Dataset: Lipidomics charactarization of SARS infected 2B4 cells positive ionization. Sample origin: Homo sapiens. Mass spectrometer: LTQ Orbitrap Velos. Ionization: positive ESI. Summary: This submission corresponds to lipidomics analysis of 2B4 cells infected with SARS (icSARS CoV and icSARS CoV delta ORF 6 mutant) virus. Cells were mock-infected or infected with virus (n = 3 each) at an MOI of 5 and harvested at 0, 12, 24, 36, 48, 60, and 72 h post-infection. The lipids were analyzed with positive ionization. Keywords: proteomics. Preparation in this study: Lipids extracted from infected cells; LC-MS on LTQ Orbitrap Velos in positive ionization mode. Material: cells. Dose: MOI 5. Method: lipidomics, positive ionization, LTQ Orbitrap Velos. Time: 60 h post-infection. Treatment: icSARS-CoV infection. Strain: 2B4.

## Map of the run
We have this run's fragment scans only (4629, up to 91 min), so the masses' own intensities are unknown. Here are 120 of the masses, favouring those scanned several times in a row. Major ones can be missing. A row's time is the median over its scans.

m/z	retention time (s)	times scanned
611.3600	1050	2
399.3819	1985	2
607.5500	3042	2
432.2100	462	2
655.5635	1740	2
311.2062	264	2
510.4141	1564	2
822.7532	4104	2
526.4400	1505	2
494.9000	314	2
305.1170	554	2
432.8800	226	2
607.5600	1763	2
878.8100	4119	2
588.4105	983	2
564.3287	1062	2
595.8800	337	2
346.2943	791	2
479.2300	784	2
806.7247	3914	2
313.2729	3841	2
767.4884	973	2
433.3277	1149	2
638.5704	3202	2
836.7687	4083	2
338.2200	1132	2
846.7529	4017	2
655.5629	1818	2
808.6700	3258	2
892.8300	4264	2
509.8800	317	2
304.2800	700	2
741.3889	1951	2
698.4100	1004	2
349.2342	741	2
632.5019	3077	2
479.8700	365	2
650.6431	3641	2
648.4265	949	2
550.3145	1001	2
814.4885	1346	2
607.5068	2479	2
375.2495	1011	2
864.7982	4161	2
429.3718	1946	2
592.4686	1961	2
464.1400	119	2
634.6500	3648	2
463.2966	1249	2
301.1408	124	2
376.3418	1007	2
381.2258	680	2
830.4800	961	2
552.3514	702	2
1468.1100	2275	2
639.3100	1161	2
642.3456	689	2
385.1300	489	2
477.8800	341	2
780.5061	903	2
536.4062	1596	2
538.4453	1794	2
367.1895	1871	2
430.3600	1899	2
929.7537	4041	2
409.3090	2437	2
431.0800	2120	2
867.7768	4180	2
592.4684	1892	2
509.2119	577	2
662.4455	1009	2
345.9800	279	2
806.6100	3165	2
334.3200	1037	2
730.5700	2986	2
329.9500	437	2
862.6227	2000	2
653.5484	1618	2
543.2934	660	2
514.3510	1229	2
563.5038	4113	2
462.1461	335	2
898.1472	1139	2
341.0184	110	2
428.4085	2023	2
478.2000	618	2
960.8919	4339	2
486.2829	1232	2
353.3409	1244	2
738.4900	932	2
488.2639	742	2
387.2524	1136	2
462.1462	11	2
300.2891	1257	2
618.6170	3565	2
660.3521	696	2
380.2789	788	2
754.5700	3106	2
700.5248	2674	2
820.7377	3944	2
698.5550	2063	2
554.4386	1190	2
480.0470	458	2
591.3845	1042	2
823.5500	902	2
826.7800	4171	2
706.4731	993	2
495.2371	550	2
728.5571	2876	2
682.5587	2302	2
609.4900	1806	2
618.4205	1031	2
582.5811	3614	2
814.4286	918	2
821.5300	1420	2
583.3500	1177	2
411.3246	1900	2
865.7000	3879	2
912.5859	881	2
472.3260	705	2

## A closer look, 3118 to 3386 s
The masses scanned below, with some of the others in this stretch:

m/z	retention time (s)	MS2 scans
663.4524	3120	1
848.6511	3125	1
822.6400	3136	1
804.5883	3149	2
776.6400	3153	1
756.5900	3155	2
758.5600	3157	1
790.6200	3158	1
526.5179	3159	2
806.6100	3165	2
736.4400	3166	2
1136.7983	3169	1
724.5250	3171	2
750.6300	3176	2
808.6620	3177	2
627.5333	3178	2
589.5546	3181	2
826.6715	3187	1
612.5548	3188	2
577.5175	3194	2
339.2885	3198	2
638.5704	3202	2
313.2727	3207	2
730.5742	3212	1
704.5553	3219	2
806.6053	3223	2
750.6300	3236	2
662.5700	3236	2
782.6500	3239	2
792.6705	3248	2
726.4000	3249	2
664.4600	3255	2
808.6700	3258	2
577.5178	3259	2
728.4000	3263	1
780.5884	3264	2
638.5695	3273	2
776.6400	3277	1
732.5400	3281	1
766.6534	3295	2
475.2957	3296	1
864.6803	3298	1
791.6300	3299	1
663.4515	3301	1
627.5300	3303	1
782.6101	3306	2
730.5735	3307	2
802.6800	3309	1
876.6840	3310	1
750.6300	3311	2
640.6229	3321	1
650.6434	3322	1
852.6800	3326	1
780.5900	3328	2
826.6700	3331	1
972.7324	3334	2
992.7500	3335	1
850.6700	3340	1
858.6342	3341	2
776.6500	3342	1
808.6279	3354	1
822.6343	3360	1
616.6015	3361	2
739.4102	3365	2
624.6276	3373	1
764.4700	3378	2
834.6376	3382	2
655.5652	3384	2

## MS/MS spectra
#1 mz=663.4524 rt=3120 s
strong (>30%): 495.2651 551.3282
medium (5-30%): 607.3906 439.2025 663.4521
Likely Tris(2,4-di-tert-butylphenyl)phosphate, CC(C)(C)c1ccc(OP(=O)(Oc2ccc(C(C)(C)C)cc2C(C)(C)C)Oc2ccc(C(C)(C)C)cc2C(C)(C)C)c(C(C)(C)C)c1 or a close isomer (C42H63O4P, [M+H]+). Confidence 0.75. Likely class: Organic phosphoric acids and derivatives.
Assigned peaks: 439.2025 C26H32O4P+; 495.2651 C30H40O4P+; 551.3282 C34H48O4P+; 607.3906 C38H56O4P+ (loss of C4H8); 663.4521 C42H64O4P+ precursor
Structure candidates for C42H63O4P [M+H]+, most likely first: Tris(2,4-di-tert-butylphenyl)phosphate, CC(C)(C)c1ccc(OP(=O)(Oc2ccc(C(C)(C)C)cc2C(C)(C)C)Oc2ccc(C(C)(C)C)cc2C(C)(C)C)c(C(C)(C)C)c1: 0.40; tris(3,5-ditert-butylphenyl) phosphate, CC(C)(C)c1cc(OP(=O)(Oc2cc(C(C)(C)C)cc(C(C)(C)C)c2)Oc2cc(C(C)(C)C)cc(C(C)(C)C)c2)cc(C(C)(C)C)c1: 0.04; something else: 0.56

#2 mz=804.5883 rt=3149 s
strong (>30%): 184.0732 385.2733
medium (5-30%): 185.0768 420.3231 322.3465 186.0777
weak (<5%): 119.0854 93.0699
Ion formula C47H83NO7P+; adduct and structure open. Confidence 1.00. Likely class: Glycerophospholipids.
Assigned peaks: 93.0699 C7H9+; 119.0854 C9H11+; 184.0732 C5H15NO4P+; 322.3465 C22H44N+; 385.2733 C25H37O3+; 420.3231 C22H47NO4P+

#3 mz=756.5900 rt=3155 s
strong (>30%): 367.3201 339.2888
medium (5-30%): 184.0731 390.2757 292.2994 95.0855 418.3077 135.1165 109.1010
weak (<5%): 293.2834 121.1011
Ion formula C43H83NO7P+; adduct and structure open. Confidence 0.99. Likely class: Glycerophospholipids.
Assigned peaks: 95.0855 C7H11+; 109.1010 C8H13+; 121.1011 C9H13+; 135.1165 C10H15+; 184.0731 C5H15NO4P+; 292.2994 C20H38N+; 293.2834 C20H37O+; 339.2888 C21H39O3+; 367.3201 C23H43O3+; 390.2757 C20H41NO4P+; 418.3077 C22H45NO4P+

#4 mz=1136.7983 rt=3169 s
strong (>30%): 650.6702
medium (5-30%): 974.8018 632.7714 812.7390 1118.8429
Likely formula C60H113NO18 ([M+H]+, ion C60H114NO18+). A better scan would help confirm this. Confidence 0.76.
Assigned peaks: 650.6702 C47H86+•; 812.7390 C57H96O2+•
Structure candidates for C60H113NO18 [M+H]+, most likely first: CCCCCCCCCCCCCC=CC(O)C(COC1OC(CO)C(OC2OC(CO)C(OC3OC(CO)C(O)C(O)C3O)C(O)C2O)C(O)C1O)NC(=O)CCCCCCCCCCCCCCCCCCCCCCC: 0.19; Gb3Cer d18:0/24:1, CCCCCCCCC=CCCCCCCCCCCCCCC(=O)NC(COC1OC(CO)C(OC2OC(CO)C(OC3OC(CO)C(O)C(O)C3O)C(O)C2O)C(O)C1O)C(O)CCCCCCCCCCCCCCC: 0.05; CCCCCCCCCCCCCC=CC(O)C(COC1OC(CO)C(O)C(OC2OC(CO)C(O)C(O)C2O)C1OC1OC(CO)C(O)C(O)C1O)NC(=O)CCCCCCCCCCCCCCCCCCCCCCC: 0.04; iGb3Cer d18:0/24:1, CCCCCCCCC=CCCCCCCCCCCCCCC(=O)NC(COC1OC(CO)C(OC2OC(CO)C(O)C(OC3OC(CO)C(O)C(O)C3O)C2O)C(O)C1O)C(O)CCCCCCCCCCCCCCC: 0.04; something else: 0.68

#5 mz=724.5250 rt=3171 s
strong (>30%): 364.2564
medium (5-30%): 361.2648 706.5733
Ion formula probably C41H75NO7P+. Much of the strong signal is not assigned to this ion.

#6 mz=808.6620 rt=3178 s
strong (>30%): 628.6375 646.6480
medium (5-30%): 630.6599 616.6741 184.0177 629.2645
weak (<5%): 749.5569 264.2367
Likely formula C48H89NO8 ([M+H]+, ion C48H90NO8+). Confidence 0.92. Likely class: Sphingolipids. A better scan would help confirm this.
Assigned peaks: 616.6741 C43H86N+; 628.6375 C43H82NO+; 646.6480 C43H84NO2+

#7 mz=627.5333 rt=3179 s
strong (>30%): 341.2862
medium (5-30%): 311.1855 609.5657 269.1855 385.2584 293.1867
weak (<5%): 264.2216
Ion formula probably C41H71O4+. A better scan would help confirm this.

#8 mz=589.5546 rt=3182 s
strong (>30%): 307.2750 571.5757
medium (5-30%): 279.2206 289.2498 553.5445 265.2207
Ion formula C39H73O3+; adduct and structure open. A better scan would help confirm this. Much of the strong signal is not assigned to this ion.

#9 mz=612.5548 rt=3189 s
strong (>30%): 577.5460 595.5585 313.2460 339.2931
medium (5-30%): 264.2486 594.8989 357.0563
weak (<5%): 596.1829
Ion formula probably C37H74NO5+.

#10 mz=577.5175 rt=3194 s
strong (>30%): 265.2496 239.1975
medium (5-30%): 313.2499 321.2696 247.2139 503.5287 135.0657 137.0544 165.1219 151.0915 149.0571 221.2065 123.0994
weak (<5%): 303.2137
Ion formula C37H69O4+; adduct and structure open. A better scan would help confirm this. Much of the strong signal is not assigned to this ion.

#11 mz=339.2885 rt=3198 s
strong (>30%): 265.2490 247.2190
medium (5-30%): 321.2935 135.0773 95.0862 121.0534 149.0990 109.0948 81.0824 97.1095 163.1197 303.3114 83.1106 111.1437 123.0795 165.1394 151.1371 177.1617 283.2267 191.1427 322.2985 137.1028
Ion formula probably C21H39O3+. May be an in-source fragment. Much of the strong signal is not assigned to this ion.

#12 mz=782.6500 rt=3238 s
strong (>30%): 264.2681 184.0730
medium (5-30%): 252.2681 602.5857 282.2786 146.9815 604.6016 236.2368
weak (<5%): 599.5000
Fragments are those of a hexosylceramide. Mass fits HexCer 18:1;O2/22:1, C46H87NO8, as [M+H]+. Double-bond positions are not determined.
Assigned peaks: 236.2368 C16H30N+; 252.2681 C17H34N+; 264.2681 C18H34N+; 282.2786 C18H36NO+; 602.5857 C40H76NO2+; 604.6016 C40H78NO2+

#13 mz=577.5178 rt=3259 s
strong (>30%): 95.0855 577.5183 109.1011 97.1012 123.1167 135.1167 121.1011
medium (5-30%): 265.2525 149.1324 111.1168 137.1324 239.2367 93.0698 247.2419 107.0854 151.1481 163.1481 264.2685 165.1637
Ion formula C37H69O4+; adduct and structure open. Confidence 1.00. Likely class: Glycerolipids.
Assigned peaks: 93.0698 C7H9+; 95.0855 C7H11+; 97.1012 C7H13+; 107.0854 C8H11+; 109.1011 C8H13+; 111.1168 C8H15+; 121.1011 C9H13+; 123.1167 C9H15+; 135.1167 C10H15+; 137.1324 C10H17+; 149.1324 C11H17+; 151.1481 C11H19+; 163.1481 C12H19+; 165.1637 C12H21+; 239.2367 C16H31O+; 247.2419 C18H31+; 265.2525 C18H33O+; 577.5183 C37H69O4+ precursor

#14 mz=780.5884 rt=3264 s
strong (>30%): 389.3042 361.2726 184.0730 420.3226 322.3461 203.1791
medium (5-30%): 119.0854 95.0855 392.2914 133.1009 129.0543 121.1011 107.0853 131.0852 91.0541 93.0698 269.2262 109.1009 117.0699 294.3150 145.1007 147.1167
Ion formula C45H83NO7P+; adduct and structure open. Confidence 1.00. Likely class: Glycerophospholipids.
Assigned peaks: 91.0541 C7H7+; 93.0698 C7H9+; 95.0855 C7H11+; 107.0853 C8H11+; 109.1009 C8H13+; 117.0699 C9H9+; 119.0854 C9H11+; 121.1011 C9H13+; 129.0543 C6H9O3+; 131.0852 C10H11+; 133.1009 C10H13+; 145.1007 C11H13+; 147.1167 C11H15+; 184.0730 C5H15NO4P+; 203.1791 C15H23+; 269.2262 C20H29+; 294.3150 C20H40N+; 322.3461 C22H44N+; 361.2726 C23H37O3+; 389.3042 C25H41O3+; 392.2914 C20H43NO4P+; 420.3226 C22H47NO4P+

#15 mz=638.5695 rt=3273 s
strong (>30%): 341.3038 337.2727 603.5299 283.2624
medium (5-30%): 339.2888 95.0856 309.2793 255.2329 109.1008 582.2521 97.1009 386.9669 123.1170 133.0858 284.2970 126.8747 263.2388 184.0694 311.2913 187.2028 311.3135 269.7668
Level 3: DG 36:2 | C39H72O5 | [M+NH4]+. Only the total of carbons and double bonds is known.
Assigned peaks: 95.0856 C7H11+; 97.1009 C7H13+; 109.1008 C8H13+; 123.1170 C9H15+; 283.2624 C18H35O2+; 309.2793 C20H37O2+; 337.2727 C21H37O3+; 339.2888 C21H39O3+; 341.3038 C21H41O3+

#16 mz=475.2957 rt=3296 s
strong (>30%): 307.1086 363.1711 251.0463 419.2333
Likely formula C28H43O4P ([M+H]+, ion C28H44O4P+). Confidence 0.99. Likely class: Organic phosphoric acids and derivatives.
Assigned peaks: 251.0463 C12H12O4P+; 307.1086 C16H20O4P+; 363.1711 C20H28O4P+; 419.2333 C24H36O4P+ (loss of C4H8)
Structure candidates for C28H43O4P [M+H]+, most likely first: bis(2,4-ditert-butylphenyl) hydrogen phosphate, CC(C)(C)c1ccc(OP(=O)(O)Oc2ccc(C(C)(C)C)cc2C(C)(C)C)c(C(C)(C)C)c1: 0.36; something else: 0.64

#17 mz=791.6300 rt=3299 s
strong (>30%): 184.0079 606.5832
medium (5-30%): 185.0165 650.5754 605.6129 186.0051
Ion formula probably C44H89NO8P+. What was isolated is the M+1 isotope of that ion.

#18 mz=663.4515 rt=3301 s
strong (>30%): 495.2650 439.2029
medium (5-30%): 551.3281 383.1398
C42H63O4P, seen as [M+H]+. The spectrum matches Tris(2,4-di-tert-butylphenyl)phosphate, CC(C)(C)c1ccc(OP(=O)(Oc2ccc(C(C)(C)C)cc2C(C)(C)C)Oc2ccc(C(C)(C)C)cc2C(C)(C)C)c(C(C)(C)C)c1 (MSI level 2). Compound class: Organic acids and derivatives / Organic phosphoric acids and derivatives.
Assigned peaks: 383.1398 C22H24O4P+; 439.2029 C26H32O4P+; 495.2650 C30H40O4P+; 551.3281 C34H48O4P+

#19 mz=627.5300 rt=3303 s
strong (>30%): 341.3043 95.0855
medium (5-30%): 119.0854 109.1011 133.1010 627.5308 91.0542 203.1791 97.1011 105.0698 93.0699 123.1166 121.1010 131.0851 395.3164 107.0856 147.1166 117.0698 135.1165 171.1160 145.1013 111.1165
Likely formula C41H72O5 ([M+H-H2O]+, ion C41H71O4+). Confidence 0.95. Likely class: Glycerolipids.
Assigned peaks: 91.0542 C7H7+; 93.0699 C7H9+; 95.0855 C7H11+; 97.1011 C7H13+; 105.0698 C8H9+; 107.0856 C8H11+; 109.1011 C8H13+; 111.1165 C8H15+; 117.0698 C9H9+; 119.0854 C9H11+; 121.1010 C9H13+; 123.1166 C9H15+; 131.0851 C10H11+; 133.1010 C10H13+; 135.1165 C10H15+; 145.1013 C11H13+; 147.1166 C11H15+; 171.1160 C13H15+; 203.1791 C15H23+; 341.3043 C21H41O3+; 395.3164 C24H43O4+; 627.5308 C41H71O4+ precursor

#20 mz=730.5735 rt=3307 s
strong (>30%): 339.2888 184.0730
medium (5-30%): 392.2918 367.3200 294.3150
Ion formula C41H81NO7P+; adduct and structure open. Confidence 0.99. Likely class: Glycerophospholipids.
Assigned peaks: 184.0730 C5H15NO4P+; 294.3150 C20H40N+; 339.2888 C21H39O3+; 367.3200 C23H43O3+; 392.2918 C20H43NO4P+

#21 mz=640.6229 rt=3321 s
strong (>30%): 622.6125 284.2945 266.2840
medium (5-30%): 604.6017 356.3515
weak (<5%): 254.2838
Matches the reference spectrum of Cer 40:0;O3: C40H81NO4, ion [M+H]+. (ceramide).
Assigned peaks: 254.2838 C17H36N+; 266.2840 C18H36N+; 284.2945 C18H38NO+; 356.3515 C22H46NO2+; 604.6017 C40H78NO2+ (loss of 2 H2O); 622.6125 C40H80NO3+ (loss of H2O)

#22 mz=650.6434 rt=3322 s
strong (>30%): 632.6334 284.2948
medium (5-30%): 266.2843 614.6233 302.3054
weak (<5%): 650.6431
Likely formula C42H83NO3 ([M+H]+, ion C42H84NO3+). Confidence 1.00. Likely class: Sphingolipids.
Assigned peaks: 266.2843 C18H36N+; 284.2948 C18H38NO+; 302.3054 C18H40NO2+; 614.6233 C42H80NO+ (loss of 2 H2O); 632.6334 C42H82NO2+ (loss of H2O); 650.6431 C42H84NO3+ precursor

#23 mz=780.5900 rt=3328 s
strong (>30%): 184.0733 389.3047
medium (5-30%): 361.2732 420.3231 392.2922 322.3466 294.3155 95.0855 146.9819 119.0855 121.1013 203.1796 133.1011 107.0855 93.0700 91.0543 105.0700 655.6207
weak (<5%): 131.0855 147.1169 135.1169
Ion formula C45H83NO7P+; adduct and structure open. Confidence 1.00. Likely class: Glycerophospholipids.
Assigned peaks: 91.0543 C7H7+; 93.0700 C7H9+; 95.0855 C7H11+; 105.0700 C8H9+; 107.0855 C8H11+; 119.0855 C9H11+; 121.1013 C9H13+; 131.0855 C10H11+; 133.1011 C10H13+; 135.1169 C10H15+; 147.1169 C11H15+; 184.0733 C5H15NO4P+; 203.1796 C15H23+; 294.3155 C20H40N+; 322.3466 C22H44N+; 361.2732 C23H37O3+; 389.3047 C25H41O3+; 392.2922 C20H43NO4P+; 420.3231 C22H47NO4P+

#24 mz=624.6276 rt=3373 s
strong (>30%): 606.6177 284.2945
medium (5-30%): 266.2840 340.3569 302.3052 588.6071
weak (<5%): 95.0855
Likely formula C40H81NO3 ([M+H]+, ion C40H82NO3+). Confidence 1.00. Likely class: Sphingolipids.
Assigned peaks: 95.0855 C7H11+; 266.2840 C18H36N+; 284.2945 C18H38NO+; 302.3052 C18H40NO2+; 340.3569 C22H46NO+; 588.6071 C40H78NO+ (loss of 2 H2O); 606.6177 C40H80NO2+ (loss of H2O)

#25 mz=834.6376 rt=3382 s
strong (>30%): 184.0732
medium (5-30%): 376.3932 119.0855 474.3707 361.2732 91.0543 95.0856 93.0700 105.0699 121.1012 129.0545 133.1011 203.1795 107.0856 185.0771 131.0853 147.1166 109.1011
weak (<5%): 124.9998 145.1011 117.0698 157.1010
Ion formula C49H89NO7P+; adduct and structure open. Confidence 0.93. Likely class: Glycerophospholipids.
Assigned peaks: 91.0543 C7H7+; 93.0700 C7H9+; 95.0856 C7H11+; 105.0699 C8H9+; 107.0856 C8H11+; 109.1011 C8H13+; 117.0698 C9H9+; 119.0855 C9H11+; 121.1012 C9H13+; 124.9998 C2H6O4P+; 129.0545 C6H9O3+; 131.0853 C10H11+; 133.1011 C10H13+; 145.1011 C11H13+; 147.1166 C11H15+; 157.1010 C12H13+; 184.0732 C5H15NO4P+; 203.1795 C15H23+; 361.2732 C23H37O3+; 376.3932 C26H50N+; 474.3707 C26H53NO4P+

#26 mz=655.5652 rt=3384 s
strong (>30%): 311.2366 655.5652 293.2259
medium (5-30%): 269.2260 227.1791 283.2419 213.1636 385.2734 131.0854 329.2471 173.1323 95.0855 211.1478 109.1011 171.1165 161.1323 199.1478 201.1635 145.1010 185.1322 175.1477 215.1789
Ion formula C43H75O4+; adduct and structure open. Confidence 0.99. Likely class: Glycerolipids.
Assigned peaks: 95.0855 C7H11+; 109.1011 C8H13+; 131.0854 C10H11+; 145.1010 C11H13+; 161.1323 C12H17+; 171.1165 C13H15+; 173.1323 C13H17+; 175.1477 C13H19+; 185.1322 C14H17+; 199.1478 C15H19+; 201.1635 C15H21+; 211.1478 C16H19+; 213.1636 C16H21+; 215.1789 C16H23+; 227.1791 C17H23+; 269.2260 C20H29+; 283.2419 C21H31+; 293.2259 C22H29+; 311.2366 C22H31O+; 329.2471 C22H33O2+; 385.2734 C25H37O3+; 655.5652 C43H75O4+ precursor

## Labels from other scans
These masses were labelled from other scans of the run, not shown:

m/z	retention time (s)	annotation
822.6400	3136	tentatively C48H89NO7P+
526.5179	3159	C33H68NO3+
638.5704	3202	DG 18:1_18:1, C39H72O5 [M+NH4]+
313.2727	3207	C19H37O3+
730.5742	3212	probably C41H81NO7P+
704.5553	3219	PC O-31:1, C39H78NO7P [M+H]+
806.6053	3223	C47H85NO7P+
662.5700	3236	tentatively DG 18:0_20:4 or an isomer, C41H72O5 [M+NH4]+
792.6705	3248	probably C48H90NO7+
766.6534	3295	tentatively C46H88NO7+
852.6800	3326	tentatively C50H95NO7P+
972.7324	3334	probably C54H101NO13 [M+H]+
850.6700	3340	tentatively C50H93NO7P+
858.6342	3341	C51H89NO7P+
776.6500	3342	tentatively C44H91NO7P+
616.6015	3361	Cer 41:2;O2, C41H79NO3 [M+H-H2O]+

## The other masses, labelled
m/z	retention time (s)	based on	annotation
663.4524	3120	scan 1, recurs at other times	likely Tris(2,4-di-tert-butylphenyl)phosphate or an isomer, C42H63O4P [M+H]+, usually a lab contaminant (perhaps background, or a peak's tail)
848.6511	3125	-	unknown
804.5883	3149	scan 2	C47H83NO7P+
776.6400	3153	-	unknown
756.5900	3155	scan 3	C43H83NO7P+
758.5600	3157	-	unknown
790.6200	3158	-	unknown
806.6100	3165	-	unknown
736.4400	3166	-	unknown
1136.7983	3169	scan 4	probably C60H113NO18 [M+H]+
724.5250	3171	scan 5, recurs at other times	tentatively C41H75NO7P+ (the spectrum may be mixed) (perhaps background, or a peak's tail)
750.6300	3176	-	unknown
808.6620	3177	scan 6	probably C48H89NO8 [M+H]+
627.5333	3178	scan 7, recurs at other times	tentatively C41H71O4+ (perhaps background, or a peak's tail)
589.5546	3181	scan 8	probably C39H73O3+ (the spectrum may be mixed)
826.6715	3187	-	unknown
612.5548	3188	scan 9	tentatively C37H74NO5+
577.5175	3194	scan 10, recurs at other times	probably C37H69O4+ (the spectrum may be mixed) (perhaps background, or a peak's tail)
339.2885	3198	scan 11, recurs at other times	tentatively C21H39O3+ (the spectrum may be mixed) (perhaps background, or a peak's tail)
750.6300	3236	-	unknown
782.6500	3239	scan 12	HexCer 18:1;O2/22:1, C46H87NO8 [M+H]+
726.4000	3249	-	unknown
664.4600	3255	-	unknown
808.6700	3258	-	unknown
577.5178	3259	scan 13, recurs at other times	C37H69O4+ (perhaps background, or a peak's tail)
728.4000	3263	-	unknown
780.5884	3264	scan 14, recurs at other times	C45H83NO7P+ (perhaps background, or a peak's tail)
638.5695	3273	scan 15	DG 36:2, C39H72O5 [M+NH4]+
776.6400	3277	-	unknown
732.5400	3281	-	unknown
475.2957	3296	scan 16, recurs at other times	probably C28H43O4P [M+H]+ (perhaps background, or a peak's tail)
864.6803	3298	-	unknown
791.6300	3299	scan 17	perhaps an isotope peak of C44H89NO8P+
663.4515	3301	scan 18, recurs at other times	putatively Tris(2,4-di-tert-butylphenyl)phosphate, C42H63O4P [M+H]+, usually a lab contaminant (perhaps background, or a peak's tail)
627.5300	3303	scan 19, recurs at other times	probably C41H72O5 [M+H-H2O]+ (perhaps background, or a peak's tail)
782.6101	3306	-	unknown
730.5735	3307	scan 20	C41H81NO7P+
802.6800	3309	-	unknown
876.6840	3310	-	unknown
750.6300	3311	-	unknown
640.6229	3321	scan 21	putatively Cer 40:0;O3, C40H81NO4 [M+H]+
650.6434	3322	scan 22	probably C42H83NO3 [M+H]+
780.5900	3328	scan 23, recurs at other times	C45H83NO7P+ (perhaps background, or a peak's tail)
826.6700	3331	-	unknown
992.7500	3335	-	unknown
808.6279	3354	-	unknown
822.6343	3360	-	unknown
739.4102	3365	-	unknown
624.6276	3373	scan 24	probably C40H81NO3 [M+H]+
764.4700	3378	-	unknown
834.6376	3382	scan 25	C49H89NO7P+
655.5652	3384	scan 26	C43H75O4+